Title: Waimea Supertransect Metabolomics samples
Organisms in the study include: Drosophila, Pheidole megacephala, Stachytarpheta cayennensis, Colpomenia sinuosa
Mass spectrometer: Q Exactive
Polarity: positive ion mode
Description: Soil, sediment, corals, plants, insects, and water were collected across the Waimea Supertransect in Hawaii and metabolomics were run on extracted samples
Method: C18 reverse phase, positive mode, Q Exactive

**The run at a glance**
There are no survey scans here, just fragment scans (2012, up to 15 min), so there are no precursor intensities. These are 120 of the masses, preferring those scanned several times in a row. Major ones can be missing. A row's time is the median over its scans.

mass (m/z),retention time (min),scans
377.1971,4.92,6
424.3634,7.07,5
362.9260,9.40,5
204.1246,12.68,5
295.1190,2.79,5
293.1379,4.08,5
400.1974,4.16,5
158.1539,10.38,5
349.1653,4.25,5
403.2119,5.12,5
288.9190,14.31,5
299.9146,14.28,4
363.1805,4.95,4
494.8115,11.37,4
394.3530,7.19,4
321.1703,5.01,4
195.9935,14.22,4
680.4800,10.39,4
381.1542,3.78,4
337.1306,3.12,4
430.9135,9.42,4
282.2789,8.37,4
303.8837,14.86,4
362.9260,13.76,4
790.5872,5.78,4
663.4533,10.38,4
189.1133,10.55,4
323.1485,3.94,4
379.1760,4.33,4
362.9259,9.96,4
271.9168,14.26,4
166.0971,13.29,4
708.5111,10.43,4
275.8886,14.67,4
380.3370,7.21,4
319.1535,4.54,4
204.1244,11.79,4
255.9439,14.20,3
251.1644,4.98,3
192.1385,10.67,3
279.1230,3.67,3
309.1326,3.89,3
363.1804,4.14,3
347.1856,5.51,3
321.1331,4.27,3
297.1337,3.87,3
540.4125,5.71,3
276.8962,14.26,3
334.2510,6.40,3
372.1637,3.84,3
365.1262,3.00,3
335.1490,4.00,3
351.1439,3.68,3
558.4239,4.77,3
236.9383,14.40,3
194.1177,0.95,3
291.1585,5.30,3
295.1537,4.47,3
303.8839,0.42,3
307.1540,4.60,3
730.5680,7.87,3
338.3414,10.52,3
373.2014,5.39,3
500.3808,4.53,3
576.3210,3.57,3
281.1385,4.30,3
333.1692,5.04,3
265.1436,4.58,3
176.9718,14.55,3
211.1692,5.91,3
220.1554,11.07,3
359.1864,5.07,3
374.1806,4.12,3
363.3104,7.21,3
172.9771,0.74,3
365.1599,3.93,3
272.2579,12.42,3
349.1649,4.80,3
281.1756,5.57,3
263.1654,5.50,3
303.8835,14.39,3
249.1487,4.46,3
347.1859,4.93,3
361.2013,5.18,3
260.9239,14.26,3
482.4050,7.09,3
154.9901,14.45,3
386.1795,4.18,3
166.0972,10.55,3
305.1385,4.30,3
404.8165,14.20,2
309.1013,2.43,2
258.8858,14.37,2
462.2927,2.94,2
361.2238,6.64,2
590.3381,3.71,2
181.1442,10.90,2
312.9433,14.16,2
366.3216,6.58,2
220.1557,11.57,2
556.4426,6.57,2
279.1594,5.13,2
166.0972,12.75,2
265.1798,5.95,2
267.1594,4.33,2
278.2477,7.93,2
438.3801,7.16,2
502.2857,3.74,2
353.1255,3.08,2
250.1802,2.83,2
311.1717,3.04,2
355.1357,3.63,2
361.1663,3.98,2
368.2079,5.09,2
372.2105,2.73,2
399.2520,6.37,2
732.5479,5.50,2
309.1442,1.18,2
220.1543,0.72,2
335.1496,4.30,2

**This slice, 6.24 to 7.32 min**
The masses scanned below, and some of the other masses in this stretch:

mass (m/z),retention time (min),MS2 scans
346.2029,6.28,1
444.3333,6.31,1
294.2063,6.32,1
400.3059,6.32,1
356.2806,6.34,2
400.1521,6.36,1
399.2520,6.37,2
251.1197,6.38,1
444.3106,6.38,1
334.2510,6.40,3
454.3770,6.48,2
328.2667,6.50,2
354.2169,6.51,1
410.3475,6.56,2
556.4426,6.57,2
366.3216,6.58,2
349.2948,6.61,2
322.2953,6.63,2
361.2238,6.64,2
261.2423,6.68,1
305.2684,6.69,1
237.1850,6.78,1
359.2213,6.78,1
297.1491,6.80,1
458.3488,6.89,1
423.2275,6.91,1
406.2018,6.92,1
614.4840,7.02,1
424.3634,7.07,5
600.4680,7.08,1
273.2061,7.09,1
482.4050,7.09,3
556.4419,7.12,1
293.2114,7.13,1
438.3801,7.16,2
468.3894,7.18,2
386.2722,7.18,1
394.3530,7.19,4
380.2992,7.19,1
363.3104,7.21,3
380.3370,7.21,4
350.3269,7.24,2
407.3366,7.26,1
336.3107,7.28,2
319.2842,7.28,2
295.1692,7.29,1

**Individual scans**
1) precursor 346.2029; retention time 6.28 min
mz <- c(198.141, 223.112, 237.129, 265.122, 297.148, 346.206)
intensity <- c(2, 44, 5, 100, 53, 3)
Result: Likely formula C20H24O4 ([M+NH4]+, ion C20H28NO4+). Estimated probability 0.90.
Peak assignments: 237.129 C17H17O+; 265.122 C18H17O2+; 297.148 C19H21O3+; 346.206 precursor

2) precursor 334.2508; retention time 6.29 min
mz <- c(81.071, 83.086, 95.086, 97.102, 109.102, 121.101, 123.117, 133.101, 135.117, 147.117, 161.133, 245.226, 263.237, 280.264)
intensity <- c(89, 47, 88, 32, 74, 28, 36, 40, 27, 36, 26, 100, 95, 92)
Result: Low-mass fragments fit 161.133 C12H17+, 147.117 C11H15+, 135.117 C10H15+, 133.101 C10H13+, 123.117 C9H15+, 121.101 C9H13+, 109.102 C8H13+, 97.102 C7H13+, 95.086 C7H11+, 83.086 C6H11+, 81.071 C6H9+.

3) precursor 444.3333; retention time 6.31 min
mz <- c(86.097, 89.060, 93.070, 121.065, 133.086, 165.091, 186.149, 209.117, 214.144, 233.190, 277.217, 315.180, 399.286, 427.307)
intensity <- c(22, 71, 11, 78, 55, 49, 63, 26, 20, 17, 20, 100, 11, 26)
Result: Composition C24H46NO6+; not identified further. Estimated probability 1.00. Likely class: Benzene and substituted derivatives.
Peak assignments: 93.070 C7H9+; 121.065 C8H9O+; 165.091 C10H13O2+; 186.149 C10H20NO2+; 209.117 C12H17O3+; 214.144 C11H20NO3+; 233.190 C16H25O+; 315.180 C16H27O6+; 427.307 C24H43O6+ (loss of NH3)

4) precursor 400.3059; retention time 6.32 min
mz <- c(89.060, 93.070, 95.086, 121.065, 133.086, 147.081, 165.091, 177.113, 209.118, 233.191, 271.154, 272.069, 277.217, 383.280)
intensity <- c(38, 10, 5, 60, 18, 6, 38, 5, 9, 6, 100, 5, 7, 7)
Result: Composition C22H42NO5+; not identified further. Estimated probability 1.00.
Peak assignments: 93.070 C7H9+; 95.086 C7H11+; 121.065 C8H9O+; 147.081 C10H11O+; 165.091 C10H13O2+; 209.118 C12H17O3+; 271.154 C14H23O5+; 383.280 C22H39O5+ (loss of NH3)

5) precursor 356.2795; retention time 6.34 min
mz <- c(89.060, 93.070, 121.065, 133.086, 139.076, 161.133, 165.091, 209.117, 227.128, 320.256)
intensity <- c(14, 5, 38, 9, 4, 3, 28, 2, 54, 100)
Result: Composition C20H38NO4+; not identified further. Estimated probability 0.97.
Peak assignments: 93.070 C7H9+; 121.065 C8H9O+; 165.091 C10H13O2+; 227.128 C12H19O4+

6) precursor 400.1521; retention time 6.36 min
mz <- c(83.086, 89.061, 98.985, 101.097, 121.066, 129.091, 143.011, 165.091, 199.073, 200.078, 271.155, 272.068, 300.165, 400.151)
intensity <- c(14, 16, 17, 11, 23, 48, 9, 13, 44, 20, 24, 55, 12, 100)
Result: Formula candidates: C18H27NO7P+ 0.19. Low-mass fragments fit 129.091 C7H13O2+, 121.066 C8H9O+, 101.097 C6H13O+, 89.061 C4H9O2+, 83.086 C6H11+. Commonly read as 89.061 (polyethylene glycol unit), though other structures fit.

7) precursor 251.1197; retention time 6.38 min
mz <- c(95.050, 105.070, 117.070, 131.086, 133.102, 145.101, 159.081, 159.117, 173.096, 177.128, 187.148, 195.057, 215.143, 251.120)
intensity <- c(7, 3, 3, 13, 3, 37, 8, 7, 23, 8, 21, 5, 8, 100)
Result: Ion formula probably C15H20ClO+. Estimated probability 0.77.
Peak assignments: 95.050 C6H7O+; 105.070 C8H9+; 117.070 C9H9+; 131.086 C10H11+; 133.102 C10H13+; 145.101 C11H13+; 159.081 C11H11O+ (loss of C4H9Cl); 159.117 C12H15+ (loss of C3H5ClO); 173.096 C12H13O+ (loss of C3H7Cl); 177.128 C12H17O+ (loss of C3H3Cl); 187.148 C14H19+ (loss of CHClO); 195.057 C11H12ClO+ (loss of C4H8); 251.120 precursor

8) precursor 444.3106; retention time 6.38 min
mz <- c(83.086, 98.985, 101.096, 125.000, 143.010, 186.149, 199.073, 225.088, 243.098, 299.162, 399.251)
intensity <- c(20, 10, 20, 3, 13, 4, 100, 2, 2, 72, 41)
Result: Likely formula C20H43O7P ([M+NH4]+, ion C20H47NO7P+). Estimated probability 0.84.
Peak assignments: 83.086 C6H11+; 98.985 H4O4P+; 101.096 C6H13O+; 143.010 C2H8O5P+; 199.073 C6H16O5P+; 299.162 C12H28O6P+; 399.251 C18H40O7P+ (loss of C2H7N)
Possible structures for C20H43O7P [M+NH4]+ (probability): CCCCCCOCCOP(=O)(OCCOCCCC)OCCOCCCC (in silico) 10%; something else 90%

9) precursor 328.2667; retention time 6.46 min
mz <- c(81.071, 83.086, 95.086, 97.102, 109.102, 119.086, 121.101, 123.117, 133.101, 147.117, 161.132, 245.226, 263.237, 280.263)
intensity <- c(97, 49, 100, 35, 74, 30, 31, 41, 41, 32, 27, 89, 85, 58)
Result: Formula candidates: C19H38NOS+ 0.39. Losses from the precursor: CH4S to 280.263. Low-mass fragments fit 123.117 C9H15+, 121.101 C9H13+, 119.086 C9H11+, 109.102 C8H13+, 97.102 C7H13+, 95.086 C7H11+, 83.086 C6H11+, 81.071 C6H9+.

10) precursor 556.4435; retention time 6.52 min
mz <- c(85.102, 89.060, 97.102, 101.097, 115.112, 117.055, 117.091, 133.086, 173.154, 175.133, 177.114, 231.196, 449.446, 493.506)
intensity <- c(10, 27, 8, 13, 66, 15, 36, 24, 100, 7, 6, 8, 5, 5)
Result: Likely formula C28H58O9 ([M+NH4]+, ion C28H62NO9+). Estimated probability 0.92. Likely class: Organooxygen compounds.
Peak assignments: 85.102 C6H13+; 89.060 C4H9O2+; 97.102 C7H13+; 101.097 C6H13O+; 115.112 C7H15O+; 117.055 C5H9O3+; 117.091 C6H13O2+; 133.086 C6H13O3+; 173.154 C10H21O2+; 175.133 C9H19O3+; 231.196 C13H27O3+
Possible structures for C28H58O9 [M+NH4]+ (probability): CCCCOCC(C)OCC(C)OCC(C)OCC(C)OCC(C)OCC(C)OCC(C)OCC(C)O 10%; something else 90%

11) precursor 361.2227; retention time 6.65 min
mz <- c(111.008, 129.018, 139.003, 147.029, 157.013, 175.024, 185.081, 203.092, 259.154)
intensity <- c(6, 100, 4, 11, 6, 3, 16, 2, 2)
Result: Tributyl citrate, C18H32O7, [M+H]+, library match (level 2). SMILES CCCCOC(=O)CC(O)(CC(=O)OCCCC)C(=O)OCCCC. (Carboxylic acids and derivatives).
Peak assignments: 111.008 C5H3O3+; 129.018 C5H5O4+; 157.013 C6H5O5+; 185.081 C9H13O4+

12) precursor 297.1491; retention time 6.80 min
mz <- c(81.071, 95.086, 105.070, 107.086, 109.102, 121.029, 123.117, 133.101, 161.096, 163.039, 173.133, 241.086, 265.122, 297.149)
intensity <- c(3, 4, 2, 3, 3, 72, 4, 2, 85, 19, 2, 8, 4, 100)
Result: Likely formula C19H20O3 ([M+H]+, ion C19H21O3+). Estimated probability 0.98.
Peak assignments: 95.086 C7H11+; 121.029 C7H5O2+; 123.117 C9H15+; 161.096 C11H13O+; 163.039 C9H7O3+; 241.086 C15H13O3+ (loss of C4H8); 265.122 C18H17O2+ (loss of CH4O); 297.149 precursor

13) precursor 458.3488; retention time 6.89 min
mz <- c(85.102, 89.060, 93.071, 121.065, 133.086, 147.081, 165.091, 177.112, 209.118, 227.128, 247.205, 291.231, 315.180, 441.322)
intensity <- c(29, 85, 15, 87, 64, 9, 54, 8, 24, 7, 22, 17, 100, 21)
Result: Composition C25H48NO6+; not identified further. Estimated probability 1.00. Likely class: Benzene and substituted derivatives.
Peak assignments: 85.102 C6H13+; 93.071 C7H9+; 121.065 C8H9O+; 147.081 C10H11O+; 165.091 C10H13O2+; 209.118 C12H17O3+; 227.128 C12H19O4+; 247.205 C17H27O+; 315.180 C16H27O6+; 441.322 C25H45O6+ (loss of NH3)

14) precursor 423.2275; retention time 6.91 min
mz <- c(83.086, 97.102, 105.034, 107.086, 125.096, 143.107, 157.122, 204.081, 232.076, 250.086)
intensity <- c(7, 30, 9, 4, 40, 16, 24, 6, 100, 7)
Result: Likely formula C25H27NO4 ([M+NH4]+, ion C25H31N2O4+). Estimated probability 0.98. Likely class: Benzene and substituted derivatives.
Peak assignments: 83.086 C6H11+; 97.102 C7H13+; 105.034 C7H5O+; 125.096 C8H13O+; 143.107 C8H15O2+; 157.122 C9H17O2+; 204.081 C15H10N+; 232.076 C16H10NO+; 250.086 C16H12NO2+

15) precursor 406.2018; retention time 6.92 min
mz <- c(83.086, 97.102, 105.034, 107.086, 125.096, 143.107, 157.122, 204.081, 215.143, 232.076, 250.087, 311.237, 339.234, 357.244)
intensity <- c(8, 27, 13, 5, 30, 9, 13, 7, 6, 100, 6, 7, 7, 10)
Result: Elutes with scan 14, and the two masses fit one molecule, C25H27NO4, as [M+NH4]+ there and [M+H]+ here. The ion is then C25H28NO4+.
Peak assignments: 83.086 C6H11+; 97.102 C7H13+; 105.034 C7H5O+; 107.086 C8H11+; 125.096 C8H13O+; 143.107 C8H15O2+; 157.122 C9H17O2+; 204.081 C15H10N+; 215.143 C15H19O+; 232.076 C16H10NO+; 250.087 C16H12NO2+

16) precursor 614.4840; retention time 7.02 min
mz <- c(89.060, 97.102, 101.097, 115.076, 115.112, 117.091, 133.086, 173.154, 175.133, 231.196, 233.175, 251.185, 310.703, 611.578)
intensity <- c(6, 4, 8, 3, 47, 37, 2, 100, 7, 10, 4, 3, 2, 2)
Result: Likely formula C31H64O10 ([M+NH4]+, ion C31H68NO10+). Estimated probability 0.96. Likely class: Organooxygen compounds.
Peak assignments: 89.060 C4H9O2+; 97.102 C7H13+; 101.097 C6H13O+; 115.112 C7H15O+; 117.091 C6H13O2+; 173.154 C10H21O2+; 175.133 C9H19O3+; 231.196 C13H27O3+; 233.175 C12H25O4+
Possible structures for C31H64O10 [M+NH4]+ (probability): CCCCOCC(C)OCC(C)OCC(C)OCC(C)OCC(C)OCC(C)OCC(C)OCC(C)OCC(C)O 43%; CCCCOC(C)COC(C)COC(C)COC(C)COC(C)COC(C)COC(C)COC(C)COC(C)CO 14%; something else 43%

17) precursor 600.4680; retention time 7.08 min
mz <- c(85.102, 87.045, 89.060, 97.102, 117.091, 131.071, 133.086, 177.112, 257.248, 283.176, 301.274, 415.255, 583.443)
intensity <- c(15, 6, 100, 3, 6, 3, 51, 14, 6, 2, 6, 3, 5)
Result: Likely formula C30H62O10 ([M+NH4]+, ion C30H66NO10+). Estimated probability 0.97. Likely class: Organooxygen compounds.
Peak assignments: 85.102 C6H13+; 87.045 C4H7O2+; 89.060 C4H9O2+; 117.091 C6H13O2+; 133.086 C6H13O3+; 177.112 C8H17O4+; 257.248 C16H33O2+; 301.274 C18H37O3+; 583.443 C30H63O10+ (loss of NH3)
Possible structures for C30H62O10 [M+NH4]+ (probability): CCCCCCCCCCOCC(C)OCC(C)OCCOCCOCCOCCOCCOCCOCCO 51%; Polidocanol, CCCCCCCCCCCCOCCOCCOCCOCCOCCOCCOCCOCCOCCO 3%; something else 46%

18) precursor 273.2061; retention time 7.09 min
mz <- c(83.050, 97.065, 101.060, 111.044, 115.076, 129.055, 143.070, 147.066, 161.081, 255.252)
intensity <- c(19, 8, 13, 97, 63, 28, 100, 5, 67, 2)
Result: Likely formula C15H28O4 ([M+H]+, ion C15H29O4+). Estimated probability 0.99.
Peak assignments: 83.050 C5H7O+; 97.065 C6H9O+; 101.060 C5H9O2+; 111.044 C6H7O2+; 115.076 C6H11O2+; 129.055 C6H9O3+; 143.070 C7H11O3+; 147.066 C6H11O4+; 161.081 C7H13O4+

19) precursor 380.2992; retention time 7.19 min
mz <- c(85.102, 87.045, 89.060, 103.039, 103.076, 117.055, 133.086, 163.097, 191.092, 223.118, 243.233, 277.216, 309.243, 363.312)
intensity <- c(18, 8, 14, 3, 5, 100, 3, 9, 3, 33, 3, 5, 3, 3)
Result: Likely formula C19H38O6 ([M+NH4]+, ion C19H42NO6+). Estimated probability 0.99.
Peak assignments: 85.102 C6H13+; 87.045 C4H7O2+; 89.060 C4H9O2+; 103.076 C5H11O2+; 117.055 C5H9O3+; 163.097 C7H15O4+; 223.118 C9H19O6+; 277.216 C18H29O2+
Possible structures for C19H38O6 [M+NH4]+ (probability): methyl 2-[2-[2-(2-decoxyethoxy)ethoxy]ethoxy]acetate, CCCCCCCCCCOCCOCCOCCOCC(=O)OC 46%; something else 54%

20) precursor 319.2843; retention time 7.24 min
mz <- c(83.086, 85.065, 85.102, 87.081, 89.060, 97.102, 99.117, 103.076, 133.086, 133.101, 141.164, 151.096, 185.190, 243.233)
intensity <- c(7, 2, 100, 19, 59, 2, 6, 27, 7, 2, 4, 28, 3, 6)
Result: Likely formula C18H38O4 ([M+H]+, ion C18H39O4+). Estimated probability 0.97. Likely class: Organooxygen compounds.
Peak assignments: 83.086 C6H11+; 85.102 C6H13+; 87.081 C5H11O+; 99.117 C7H15+; 103.076 C5H11O2+; 151.096 C6H15O4+; 243.233 C15H31O2+ (loss of C3H8O2)
Possible structures for C18H38O4 [M+H]+ (probability): Triethylene Glycol Monododecyl Ether, CCCCCCCCCCCCOCCOCCOCCO 18%; 2-[2-[2-(3-methylundecoxy)ethoxy]ethoxy]ethanol, CCCCCCCCC(C)CCOCCOCCOCCO 4%; something else 78%

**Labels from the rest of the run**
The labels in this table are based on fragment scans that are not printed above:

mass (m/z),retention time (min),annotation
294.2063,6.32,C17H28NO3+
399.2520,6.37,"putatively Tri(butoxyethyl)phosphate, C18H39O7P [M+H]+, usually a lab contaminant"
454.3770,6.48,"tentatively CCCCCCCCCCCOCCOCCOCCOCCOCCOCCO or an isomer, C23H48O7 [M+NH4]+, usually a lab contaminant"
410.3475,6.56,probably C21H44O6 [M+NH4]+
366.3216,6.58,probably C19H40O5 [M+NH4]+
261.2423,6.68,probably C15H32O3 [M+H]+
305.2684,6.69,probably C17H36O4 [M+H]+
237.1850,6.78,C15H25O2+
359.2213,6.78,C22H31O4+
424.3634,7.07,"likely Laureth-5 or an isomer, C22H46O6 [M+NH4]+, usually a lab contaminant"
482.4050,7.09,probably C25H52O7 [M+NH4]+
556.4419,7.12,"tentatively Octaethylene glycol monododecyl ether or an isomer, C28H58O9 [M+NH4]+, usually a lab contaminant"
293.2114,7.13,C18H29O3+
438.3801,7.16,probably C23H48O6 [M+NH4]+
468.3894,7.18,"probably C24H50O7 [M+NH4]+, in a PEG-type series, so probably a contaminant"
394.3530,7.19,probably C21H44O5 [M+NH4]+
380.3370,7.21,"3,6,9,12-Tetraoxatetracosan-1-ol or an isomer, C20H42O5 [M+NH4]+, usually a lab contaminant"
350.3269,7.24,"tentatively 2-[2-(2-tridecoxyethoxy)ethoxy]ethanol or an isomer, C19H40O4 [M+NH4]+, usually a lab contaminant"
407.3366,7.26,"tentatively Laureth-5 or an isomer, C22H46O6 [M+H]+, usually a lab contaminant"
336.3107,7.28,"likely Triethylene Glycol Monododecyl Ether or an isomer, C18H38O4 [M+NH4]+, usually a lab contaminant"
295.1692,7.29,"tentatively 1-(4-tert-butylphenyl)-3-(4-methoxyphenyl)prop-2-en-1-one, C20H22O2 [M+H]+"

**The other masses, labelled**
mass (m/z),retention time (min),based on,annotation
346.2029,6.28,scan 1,probably C20H24O4 [M+NH4]+
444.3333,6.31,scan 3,C24H46NO6+
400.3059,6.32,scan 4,C22H42NO5+
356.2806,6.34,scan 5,C20H38NO4+
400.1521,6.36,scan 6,no label
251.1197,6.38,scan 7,tentatively C15H20ClO+
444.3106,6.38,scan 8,probably C20H43O7P [M+NH4]+
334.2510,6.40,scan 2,no label
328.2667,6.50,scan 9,no label
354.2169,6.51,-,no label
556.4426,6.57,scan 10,"probably C28H58O9 [M+NH4]+, in a PEG-type series, so probably a contaminant"
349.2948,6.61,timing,probably [M+H]+ of the molecule that gives 366.3216 (C19H40O5)
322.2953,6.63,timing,probably [M+NH4]+ of the molecule that gives 305.2684 (C17H36O4)
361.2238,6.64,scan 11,"putatively Tributyl citrate, C18H32O7 [M+H]+, usually a lab contaminant"
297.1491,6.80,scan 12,probably C19H20O3 [M+H]+
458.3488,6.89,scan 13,C25H48NO6+
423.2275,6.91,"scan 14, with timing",probably [M+NH4]+ of the molecule that gives 406.2018 (C25H27NO4)
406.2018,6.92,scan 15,probably C25H27NO4 [M+H]+
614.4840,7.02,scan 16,probably C31H64O10 [M+NH4]+
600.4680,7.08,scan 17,"probably C30H62O10 [M+NH4]+, in a PEG-type series, so probably a contaminant"
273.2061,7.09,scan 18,probably C15H28O4 [M+H]+
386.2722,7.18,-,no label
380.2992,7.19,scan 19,probably C19H38O6 [M+NH4]+
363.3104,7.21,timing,"probably [M+H]+ of the molecule that gives 380.3370 (3,6,9,12-Tetraoxatetracosan-1-ol or an isomer), usually a lab contaminant"
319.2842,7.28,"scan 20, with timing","probably [M+H]+ of the molecule that gives 336.3107 (likely Triethylene Glycol Monododecyl Ether or an isomer), usually a lab contaminant"

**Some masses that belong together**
- At 6.58 min, 2 masses probably come from one molecule, C19H40O5: 366.3216 [M+NH4]+ and 349.2948 [M+H]+.
- At 6.69 min, 2 masses probably come from one molecule, C17H36O4: 305.2684 [M+H]+ and 322.2953 [M+NH4]+.
- At 6.92 min, 2 masses probably come from one molecule, C25H27NO4: 406.2018 [M+H]+ and 423.2275 [M+NH4]+.
- At 7.21 min, 2 masses probably come from one molecule, 3,6,9,12-Tetraoxatetracosan-1-ol or an isomer (C20H42O5), usually a lab contaminant: 380.3370 [M+NH4]+ and 363.3104 [M+H]+.
- At 7.28 min, 2 masses probably come from one molecule, likely Triethylene Glycol Monododecyl Ether or an isomer (C18H38O4), usually a lab contaminant: 336.3107 [M+NH4]+ and 319.2842 [M+H]+.